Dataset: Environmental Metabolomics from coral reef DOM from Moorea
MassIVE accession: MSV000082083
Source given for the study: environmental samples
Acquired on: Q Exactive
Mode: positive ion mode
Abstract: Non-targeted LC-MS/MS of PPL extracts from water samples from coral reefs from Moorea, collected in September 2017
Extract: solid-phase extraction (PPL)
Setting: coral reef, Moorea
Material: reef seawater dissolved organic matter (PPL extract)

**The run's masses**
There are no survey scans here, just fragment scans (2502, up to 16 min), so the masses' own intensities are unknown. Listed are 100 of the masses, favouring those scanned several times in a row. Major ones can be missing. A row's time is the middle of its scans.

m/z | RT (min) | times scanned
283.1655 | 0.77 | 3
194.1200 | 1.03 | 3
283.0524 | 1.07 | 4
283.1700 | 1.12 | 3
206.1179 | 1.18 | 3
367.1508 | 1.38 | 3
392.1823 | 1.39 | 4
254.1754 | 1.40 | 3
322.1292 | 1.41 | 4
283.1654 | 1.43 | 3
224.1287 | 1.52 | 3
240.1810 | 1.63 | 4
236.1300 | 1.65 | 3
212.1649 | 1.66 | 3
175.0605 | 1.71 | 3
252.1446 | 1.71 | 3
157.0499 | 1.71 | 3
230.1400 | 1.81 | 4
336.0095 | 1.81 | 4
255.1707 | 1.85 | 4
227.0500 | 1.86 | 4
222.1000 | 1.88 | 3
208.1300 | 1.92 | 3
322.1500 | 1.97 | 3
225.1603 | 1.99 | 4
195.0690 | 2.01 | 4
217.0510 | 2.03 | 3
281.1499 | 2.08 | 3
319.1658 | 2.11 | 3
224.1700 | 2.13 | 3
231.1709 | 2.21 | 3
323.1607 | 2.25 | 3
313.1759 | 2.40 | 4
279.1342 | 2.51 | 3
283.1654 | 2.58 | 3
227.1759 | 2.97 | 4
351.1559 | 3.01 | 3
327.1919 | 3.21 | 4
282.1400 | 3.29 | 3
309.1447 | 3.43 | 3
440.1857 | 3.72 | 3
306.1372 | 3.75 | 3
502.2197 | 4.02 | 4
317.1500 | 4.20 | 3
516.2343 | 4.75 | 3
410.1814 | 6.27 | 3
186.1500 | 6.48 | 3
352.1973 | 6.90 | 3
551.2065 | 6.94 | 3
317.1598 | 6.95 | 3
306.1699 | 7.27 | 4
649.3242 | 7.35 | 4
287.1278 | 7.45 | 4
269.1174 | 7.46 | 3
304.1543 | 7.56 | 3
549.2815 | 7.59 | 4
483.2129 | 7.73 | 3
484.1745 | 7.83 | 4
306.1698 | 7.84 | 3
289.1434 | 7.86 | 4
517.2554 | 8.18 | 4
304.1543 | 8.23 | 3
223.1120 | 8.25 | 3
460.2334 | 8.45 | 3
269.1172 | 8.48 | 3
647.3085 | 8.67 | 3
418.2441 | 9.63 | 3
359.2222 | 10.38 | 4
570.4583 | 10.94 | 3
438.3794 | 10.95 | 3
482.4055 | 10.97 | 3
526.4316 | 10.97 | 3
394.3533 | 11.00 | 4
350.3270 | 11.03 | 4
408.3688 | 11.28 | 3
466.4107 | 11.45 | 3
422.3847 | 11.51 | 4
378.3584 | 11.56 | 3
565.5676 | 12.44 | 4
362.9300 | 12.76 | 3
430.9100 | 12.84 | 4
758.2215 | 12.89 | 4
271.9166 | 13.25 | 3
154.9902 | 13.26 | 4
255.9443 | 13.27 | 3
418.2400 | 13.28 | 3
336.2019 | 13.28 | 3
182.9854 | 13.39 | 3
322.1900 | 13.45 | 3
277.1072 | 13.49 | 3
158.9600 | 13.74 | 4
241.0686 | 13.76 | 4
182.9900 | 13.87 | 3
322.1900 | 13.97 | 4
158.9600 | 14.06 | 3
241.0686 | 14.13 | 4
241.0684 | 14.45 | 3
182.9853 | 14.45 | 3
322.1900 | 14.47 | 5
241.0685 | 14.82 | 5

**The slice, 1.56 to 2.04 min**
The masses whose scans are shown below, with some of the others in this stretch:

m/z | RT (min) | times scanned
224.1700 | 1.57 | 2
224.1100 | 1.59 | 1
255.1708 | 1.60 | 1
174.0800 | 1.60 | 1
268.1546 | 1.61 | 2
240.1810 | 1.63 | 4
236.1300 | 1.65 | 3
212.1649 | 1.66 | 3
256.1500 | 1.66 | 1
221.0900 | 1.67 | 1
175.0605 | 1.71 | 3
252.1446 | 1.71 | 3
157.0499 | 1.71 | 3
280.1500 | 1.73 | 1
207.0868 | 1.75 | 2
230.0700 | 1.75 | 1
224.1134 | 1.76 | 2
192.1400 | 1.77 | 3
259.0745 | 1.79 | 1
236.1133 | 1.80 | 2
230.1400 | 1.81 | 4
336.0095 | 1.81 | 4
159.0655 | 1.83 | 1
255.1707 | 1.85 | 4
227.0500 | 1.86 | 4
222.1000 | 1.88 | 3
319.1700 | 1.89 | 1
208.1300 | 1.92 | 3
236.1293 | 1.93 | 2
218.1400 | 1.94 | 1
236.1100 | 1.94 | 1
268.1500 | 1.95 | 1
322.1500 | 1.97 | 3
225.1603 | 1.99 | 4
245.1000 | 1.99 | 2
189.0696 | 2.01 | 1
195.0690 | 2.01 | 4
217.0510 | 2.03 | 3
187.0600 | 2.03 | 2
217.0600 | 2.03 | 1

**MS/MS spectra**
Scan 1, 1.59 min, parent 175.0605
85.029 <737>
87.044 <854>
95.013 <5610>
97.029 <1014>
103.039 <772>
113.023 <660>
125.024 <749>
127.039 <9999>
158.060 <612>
Composition C7H11O5+; not identified further. (p = 1.00).
Fragment ions:
  m/z 127.039 C6H7O3+ (loss of CH4O2)
  m/z 125.024 C6H5O3+
  m/z 113.023 C5H5O3+ (loss of C2H6O2)
  m/z 103.039 C4H7O3+ (loss of C3H4O2)
  m/z 97.029 C5H5O2+ (loss of C2H6O3)
  m/z 95.013 C5H3O2+
  m/z 87.044 C4H7O2+ (loss of C3H4O3)
  m/z 85.029 C4H5O2+ (loss of C3H6O3)

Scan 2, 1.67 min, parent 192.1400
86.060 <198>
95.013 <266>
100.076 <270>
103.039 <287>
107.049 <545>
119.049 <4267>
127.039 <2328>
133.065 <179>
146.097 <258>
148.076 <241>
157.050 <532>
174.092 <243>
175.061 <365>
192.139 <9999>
Composition C12H18NO+; not identified further. (p = 0.92). Likely class: Benzene and substituted derivatives.
Fragment ions:
  m/z 192.139 C12H18NO+ (precursor)
  m/z 148.076 C9H10NO+ (loss of C3H8)
  m/z 146.097 C10H12N+ (loss of C2H6O)
  m/z 133.065 C9H9O+ (loss of C3H9N)
  m/z 119.049 C8H7O+ (loss of C4H11N)
  m/z 107.049 C7H7O+ (loss of C5H11N)
  m/z 100.076 C5H10NO+ (loss of C7H8)
  m/z 86.060 C4H8NO+ (loss of C8H10)

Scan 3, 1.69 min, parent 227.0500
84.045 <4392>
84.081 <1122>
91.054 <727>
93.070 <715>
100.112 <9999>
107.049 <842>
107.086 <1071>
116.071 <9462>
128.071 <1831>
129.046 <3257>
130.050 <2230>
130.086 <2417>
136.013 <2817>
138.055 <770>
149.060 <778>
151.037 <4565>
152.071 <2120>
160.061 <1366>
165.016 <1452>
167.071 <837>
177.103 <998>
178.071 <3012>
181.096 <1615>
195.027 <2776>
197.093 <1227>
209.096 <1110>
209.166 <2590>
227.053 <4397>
Fragments with one fitting formula: 167.071 C9H11O3+, 160.061 C6H10NO4+, 152.071 C8H10NO2+, 138.055 C7H8NO2+, 128.071 C6H10NO2+, 107.086 C8H11+, 107.049 C7H7O+, 93.070 C7H9+, 91.054 C7H7+, 84.081 C5H10N+, 84.045 C4H6NO+. Possible markers: 84.045 (glutamate or glutamine fragment). No formula scored well. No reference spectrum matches.

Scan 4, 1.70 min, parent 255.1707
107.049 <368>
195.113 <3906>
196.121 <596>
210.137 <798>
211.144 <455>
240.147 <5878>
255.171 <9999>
Tentative composition C13H23N2O3+. (p = 0.55).
Fragment ions:
  m/z 255.171 C13H23N2O3+ (precursor)
  m/z 240.147 C12H20N2O3+•
  m/z 211.144 C11H19N2O2+ (loss of C2H4O)
  m/z 210.137 C11H18N2O2+•
  m/z 196.121 C10H16N2O2+•
  m/z 195.113 C10H15N2O2+ (loss of C3H8O)
  m/z 107.049 C7H7O+ (loss of C6H16N2O2)

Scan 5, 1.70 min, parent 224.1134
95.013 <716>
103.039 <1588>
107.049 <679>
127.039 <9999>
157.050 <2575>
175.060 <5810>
Likely formula C8H14O6 ([M+NH4]+, ion C8H18NO6+). (p = 0.92).
Fragment ions:
  m/z 175.060 C7H11O5+
  m/z 157.050 C7H9O4+
  m/z 127.039 C6H7O3+
  m/z 107.049 C7H7O+
  m/z 103.039 C4H7O3+ (loss of C4H11NO3)
  m/z 95.013 C5H3O2+

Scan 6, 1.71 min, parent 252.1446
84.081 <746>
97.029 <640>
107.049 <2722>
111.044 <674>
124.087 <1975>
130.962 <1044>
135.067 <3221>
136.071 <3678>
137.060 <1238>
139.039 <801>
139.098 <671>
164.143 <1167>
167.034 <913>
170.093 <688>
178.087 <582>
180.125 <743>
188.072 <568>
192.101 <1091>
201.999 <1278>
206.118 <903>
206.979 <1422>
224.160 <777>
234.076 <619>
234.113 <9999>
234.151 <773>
Tentative composition C10H22NO6+. A better scan would help confirm this.

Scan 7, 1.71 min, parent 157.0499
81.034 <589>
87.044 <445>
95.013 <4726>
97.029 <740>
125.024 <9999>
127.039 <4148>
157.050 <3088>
Composition C7H9O4+; not identified further. (p = 0.99).
Fragment ions:
  m/z 157.050 C7H9O4+ (precursor)
  m/z 127.039 C6H7O3+ (loss of CH2O)
  m/z 125.024 C6H5O3+ (loss of CH4O)
  m/z 97.029 C5H5O2+ (loss of C2H4O2)
  m/z 95.013 C5H3O2+ (loss of C2H6O2)
  m/z 87.044 C4H7O2+ (loss of C3H2O2)
  m/z 81.034 C5H5O+ (loss of C2H4O3)

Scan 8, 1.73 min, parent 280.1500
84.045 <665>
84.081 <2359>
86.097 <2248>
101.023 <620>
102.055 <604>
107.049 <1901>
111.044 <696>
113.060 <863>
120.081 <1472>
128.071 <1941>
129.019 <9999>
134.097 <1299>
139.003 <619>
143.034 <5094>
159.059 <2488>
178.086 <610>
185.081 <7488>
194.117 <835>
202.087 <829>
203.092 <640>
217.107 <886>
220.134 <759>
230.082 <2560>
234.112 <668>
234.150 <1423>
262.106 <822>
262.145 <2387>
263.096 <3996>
Fragments with one fitting formula: 128.071 C6H10NO2+, 113.060 C6H9O2+, 102.055 C4H8NO2+, 101.023 C4H5O3+, 86.097 C5H12N+, 84.081 C5H10N+, 84.045 C4H6NO+. Possible markers: 86.097 (leucine or isoleucine immonium), 84.081 (lysine or pipecolate immonium). No formula scored well. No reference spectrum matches.

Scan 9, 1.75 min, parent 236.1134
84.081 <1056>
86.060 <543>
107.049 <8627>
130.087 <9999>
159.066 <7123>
Composition C9H18NO6+; not identified further. (p = 1.00).
Fragment ions:
  m/z 159.066 C7H11O4+ (loss of C2H7NO2)
  m/z 107.049 C7H7O+

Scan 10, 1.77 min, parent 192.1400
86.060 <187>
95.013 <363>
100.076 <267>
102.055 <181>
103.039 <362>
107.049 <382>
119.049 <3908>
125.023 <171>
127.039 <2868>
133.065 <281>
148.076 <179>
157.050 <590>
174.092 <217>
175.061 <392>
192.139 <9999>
Composition C12H18NO+; not identified further. (p = 0.92). Likely class: Benzene and substituted derivatives.
Fragment ions:
  m/z 192.139 C12H18NO+ (precursor)
  m/z 148.076 C9H10NO+ (loss of C3H8)
  m/z 133.065 C9H9O+ (loss of C3H9N)
  m/z 119.049 C8H7O+ (loss of C4H11N)
  m/z 107.049 C7H7O+ (loss of C5H11N)
  m/z 100.076 C5H10NO+ (loss of C7H8)
  m/z 86.060 C4H8NO+ (loss of C8H10)

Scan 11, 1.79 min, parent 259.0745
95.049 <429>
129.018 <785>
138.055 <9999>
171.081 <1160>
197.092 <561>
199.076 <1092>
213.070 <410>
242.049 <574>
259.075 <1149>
Likely formula C10H14N2O4S ([M+H]+, ion C10H15N2O4S+). (p = 0.82). Likely class: Carboxylic acids and derivatives.
Fragment ions:
  m/z 259.075 C10H15N2O4S+ (precursor)
  m/z 242.049 C10H12NO4S+ (loss of NH3)
  m/z 213.070 C9H13N2O2S+ (loss of CH2O2)
  m/z 197.092 C9H13N2O3+ (loss of CH2OS)
  m/z 138.055 C7H8NO2+ (loss of C3H7NO2S)
  m/z 129.018 C5H5O4+ (loss of C5H10N2S)
  m/z 95.049 C6H7O+ (loss of C4H8N2O3S)

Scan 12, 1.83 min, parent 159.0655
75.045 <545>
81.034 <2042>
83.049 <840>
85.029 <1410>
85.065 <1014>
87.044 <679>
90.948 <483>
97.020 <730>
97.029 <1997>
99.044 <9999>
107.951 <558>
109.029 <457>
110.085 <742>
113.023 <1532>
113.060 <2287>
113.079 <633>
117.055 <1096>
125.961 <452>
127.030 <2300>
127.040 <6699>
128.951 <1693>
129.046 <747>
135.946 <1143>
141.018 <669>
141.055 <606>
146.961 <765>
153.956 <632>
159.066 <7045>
Composition C7H11O4+; not identified further. (p = 1.00).
Fragment ions:
  m/z 159.066 C7H11O4+ (precursor)
  m/z 141.055 C7H9O3+ (loss of H2O)
  m/z 127.040 C6H7O3+ (loss of CH4O)
  m/z 117.055 C5H9O3+ (loss of C2H2O)
  m/z 113.060 C6H9O2+ (loss of CH2O2)
  m/z 113.023 C5H5O3+ (loss of C2H6O)
  m/z 109.029 C6H5O2+
  m/z 99.044 C5H7O2+ (loss of C2H4O2)
  m/z 97.029 C5H5O2+ (loss of C2H6O2)
  m/z 87.044 C4H7O2+ (loss of C3H4O2)
  m/z 85.065 C5H9O+ (loss of C2H2O3)
  m/z 85.029 C4H5O2+ (loss of C3H6O2)
  m/z 83.049 C5H7O+ (loss of C2H4O3)
  m/z 81.034 C5H5O+ (loss of C2H6O3)
  m/z 75.045 C3H7O2+ (loss of C4H4O2)

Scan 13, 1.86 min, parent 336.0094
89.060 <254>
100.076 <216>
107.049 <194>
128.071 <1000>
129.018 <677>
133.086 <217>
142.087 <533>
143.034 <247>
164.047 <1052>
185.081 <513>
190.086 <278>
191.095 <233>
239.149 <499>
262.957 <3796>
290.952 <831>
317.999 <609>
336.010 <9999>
Losses from the precursor: H2O to 317.999, C2H7N to 290.952. Tentative formulas, best first: C8H12NNaO10P+ 0.78; C9H12ClNNaO9+ 0.21. If right, neutral C8H12NO10P, [M+Na]+. Under C8H12NNaO10P+: peaks explained: 317.999 C8H10NNaO9P+, 290.952 C6H5NaO10P+, 262.957 C5H5NaO9P+, 164.047 C5H11NO3P+, 143.034 C6H7O4+, 129.018 C5H5O4+, 128.071 C6H10NO2+, 107.049 C7H7O+, 100.076 C5H10NO+, 89.060 C4H9O2+. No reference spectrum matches.

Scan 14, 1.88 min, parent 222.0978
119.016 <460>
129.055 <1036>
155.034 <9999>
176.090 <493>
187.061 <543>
Tentative composition C8H16NO6+. (p = 0.56).
Fragment ions:
  m/z 187.061 C8H11O5+ (loss of H2O + NH3)
  m/z 155.034 C7H7O4+
  m/z 129.055 C6H9O3+ (loss of C2H7NO3)

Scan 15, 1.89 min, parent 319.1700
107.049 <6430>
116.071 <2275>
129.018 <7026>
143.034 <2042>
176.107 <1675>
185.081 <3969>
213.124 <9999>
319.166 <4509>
Fragments with one fitting formula: 143.034 C6H7O4+, 129.018 C5H5O4+, 116.071 C5H10NO2+, 107.049 C7H7O+. No formula scored well. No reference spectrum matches.

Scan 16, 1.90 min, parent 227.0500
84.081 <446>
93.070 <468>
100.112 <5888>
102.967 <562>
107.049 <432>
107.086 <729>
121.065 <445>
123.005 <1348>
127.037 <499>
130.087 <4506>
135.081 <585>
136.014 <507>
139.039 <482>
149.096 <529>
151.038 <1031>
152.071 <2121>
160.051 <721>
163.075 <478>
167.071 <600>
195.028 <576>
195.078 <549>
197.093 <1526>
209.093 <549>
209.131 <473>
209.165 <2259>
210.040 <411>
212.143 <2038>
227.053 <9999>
Fragments with one fitting formula: 167.071 C9H11O3+, 152.071 C8H10NO2+, 139.039 C7H7O3+, 135.081 C9H11O+, 121.065 C8H9O+, 107.086 C8H11+, 107.049 C7H7O+, 93.070 C7H9+, 84.081 C5H10N+. No formula scored well. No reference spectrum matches.

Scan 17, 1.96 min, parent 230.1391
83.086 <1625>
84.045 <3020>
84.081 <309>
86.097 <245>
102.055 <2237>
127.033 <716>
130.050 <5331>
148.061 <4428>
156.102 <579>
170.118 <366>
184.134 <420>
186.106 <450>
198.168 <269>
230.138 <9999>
[M+H]+ of C11H19NO4, probably 2-(cyclohexylamino)pentanedioic acid, O=C(O)CCC(NC1CCCCC1)C(=O)O. (p = 0.73). Likely class: Carboxylic acids and derivatives.
Fragment ions:
  m/z 230.138 C11H20NO4+ (precursor)
  m/z 184.134 C10H18NO2+ (loss of CH2O2)
  m/z 170.118 C9H16NO2+ from *CC(NC1CCCCC1)C(=O)O
  m/z 156.102 C8H14NO2+ from *C(NC1CCCCC1)C(=O)O
  m/z 148.061 C5H10NO4+ from *NC(CCC(=O)O)C(=O)O
  m/z 130.050 C5H8NO3+ (loss of C6H12O)
  m/z 102.055 C4H8NO2+ (loss of C7H12O2)
  m/z 86.097 C5H12N+ (loss of C6H8O4)
  m/z 84.081 C5H10N+ (loss of C6H10O4)
  m/z 84.045 C4H6NO+ (loss of C7H14O3)
  m/z 83.086 C6H11+ from *C1CCCCC1
Chance of each structure for C11H19NO4 [M+H]+:
  2-(cyclohexylamino)pentanedioic acid, O=C(O)CCC(NC1CCCCC1)C(=O)O: 73%
  something else: 27%

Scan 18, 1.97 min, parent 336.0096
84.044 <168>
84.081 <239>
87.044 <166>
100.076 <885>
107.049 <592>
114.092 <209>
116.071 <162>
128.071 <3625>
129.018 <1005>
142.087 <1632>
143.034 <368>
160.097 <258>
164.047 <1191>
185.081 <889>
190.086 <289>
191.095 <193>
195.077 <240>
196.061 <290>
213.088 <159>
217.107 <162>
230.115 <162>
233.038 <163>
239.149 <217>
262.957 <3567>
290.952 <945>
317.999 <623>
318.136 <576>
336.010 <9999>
Losses from the precursor: H2O to 317.999, C2H7N to 290.952. Tentative formulas, best first: C8H12NNaO10P+ 0.53. If right, neutral C8H12NO10P, [M+Na]+. Under C8H12NNaO10P+: assigned ions: 317.999 C8H10NNaO9P+, 290.952 C6H5NaO10P+, 262.957 C5H5NaO9P+, 164.047 C5H11NO3P+, 143.034 C6H7O4+, 129.018 C5H5O4+, 128.071 C6H10NO2+, 116.071 C5H10NO2+, 107.049 C7H7O+, 100.076 C5H10NO+, 87.044 C4H7O2+, 84.081 C5H10N+, 84.044 C4H6NO+. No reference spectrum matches.

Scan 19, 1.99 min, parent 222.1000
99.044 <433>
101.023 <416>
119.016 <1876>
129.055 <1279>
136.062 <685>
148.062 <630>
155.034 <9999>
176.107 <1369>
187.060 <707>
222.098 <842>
Tentative composition C8H16NO6+. (p = 0.79).
Fragment ions:
  m/z 222.098 C8H16NO6+ (precursor)
  m/z 187.060 C8H11O5+ (loss of H2O + NH3)
  m/z 155.034 C7H7O4+
  m/z 129.055 C6H9O3+ (loss of C2H7NO3)
  m/z 101.023 C4H5O3+ (loss of C4H11NO3)
  m/z 99.044 C5H7O2+ (loss of C3H9NO4)

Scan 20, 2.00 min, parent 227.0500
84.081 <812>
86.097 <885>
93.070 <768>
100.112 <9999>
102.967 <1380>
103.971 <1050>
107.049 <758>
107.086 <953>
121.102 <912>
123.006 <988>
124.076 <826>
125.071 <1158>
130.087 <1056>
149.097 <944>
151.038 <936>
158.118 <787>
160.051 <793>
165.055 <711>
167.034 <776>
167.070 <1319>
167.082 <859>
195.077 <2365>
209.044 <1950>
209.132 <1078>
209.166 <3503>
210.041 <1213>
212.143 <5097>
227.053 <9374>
Fragments with one fitting formula: 125.071 C6H9N2O+, 124.076 C7H10NO+, 107.086 C8H11+, 107.049 C7H7O+, 93.070 C7H9+, 84.081 C5H10N+. No formula scored well. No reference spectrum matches.

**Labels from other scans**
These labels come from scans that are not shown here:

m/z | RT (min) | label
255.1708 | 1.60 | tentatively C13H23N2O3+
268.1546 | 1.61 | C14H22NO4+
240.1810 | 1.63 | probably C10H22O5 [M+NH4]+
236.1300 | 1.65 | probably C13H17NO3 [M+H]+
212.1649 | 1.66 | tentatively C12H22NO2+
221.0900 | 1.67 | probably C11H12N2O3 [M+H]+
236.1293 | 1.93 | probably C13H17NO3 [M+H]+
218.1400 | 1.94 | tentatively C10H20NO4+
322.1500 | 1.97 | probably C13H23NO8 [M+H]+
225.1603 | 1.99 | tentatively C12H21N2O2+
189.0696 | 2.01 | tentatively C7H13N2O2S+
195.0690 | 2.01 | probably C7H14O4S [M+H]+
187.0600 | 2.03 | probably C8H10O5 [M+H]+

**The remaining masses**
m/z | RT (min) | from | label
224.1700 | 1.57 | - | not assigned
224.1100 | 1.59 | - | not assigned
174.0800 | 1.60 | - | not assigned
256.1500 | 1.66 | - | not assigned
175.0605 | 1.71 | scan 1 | C7H11O5+
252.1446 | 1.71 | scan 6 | tentatively C10H22NO6+
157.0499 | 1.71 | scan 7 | C7H9O4+
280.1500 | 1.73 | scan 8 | not assigned
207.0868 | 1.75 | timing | probably [M+H]+ of the molecule that gives 224.1134 (C8H14O6)
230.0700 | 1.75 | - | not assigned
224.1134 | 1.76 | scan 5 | probably C8H14O6 [M+NH4]+
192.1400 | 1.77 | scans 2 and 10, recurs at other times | C12H18NO+ (perhaps background, or a peak's tail)
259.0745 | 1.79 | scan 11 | probably C10H14N2O4S [M+H]+
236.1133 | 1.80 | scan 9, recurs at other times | C9H18NO6+ (perhaps background, or a peak's tail)
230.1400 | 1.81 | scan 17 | likely 2-(cyclohexylamino)pentanedioic acid, C11H19NO4 [M+H]+
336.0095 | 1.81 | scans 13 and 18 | not assigned
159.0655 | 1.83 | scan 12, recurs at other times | C7H11O4+ (perhaps background, or a peak's tail)
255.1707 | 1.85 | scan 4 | tentatively C13H23N2O3+
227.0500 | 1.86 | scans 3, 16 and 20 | not assigned
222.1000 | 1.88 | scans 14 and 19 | tentatively C8H16NO6+
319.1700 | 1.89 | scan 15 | not assigned
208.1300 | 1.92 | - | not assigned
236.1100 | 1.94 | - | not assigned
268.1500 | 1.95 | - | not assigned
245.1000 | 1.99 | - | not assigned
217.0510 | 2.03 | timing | probably [M+Na]+ of the molecule that gives 195.0690 (C7H14O4S)
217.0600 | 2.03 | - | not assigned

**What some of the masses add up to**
- At 1.76 min, 2 masses probably come from one molecule, C8H14O6: 224.1134 [M+NH4]+ and 207.0868 [M+H]+.
- At 2.01 min, 2 masses probably come from one molecule, C7H14O4S: 195.0690 [M+H]+ and 217.0510 [M+Na]+.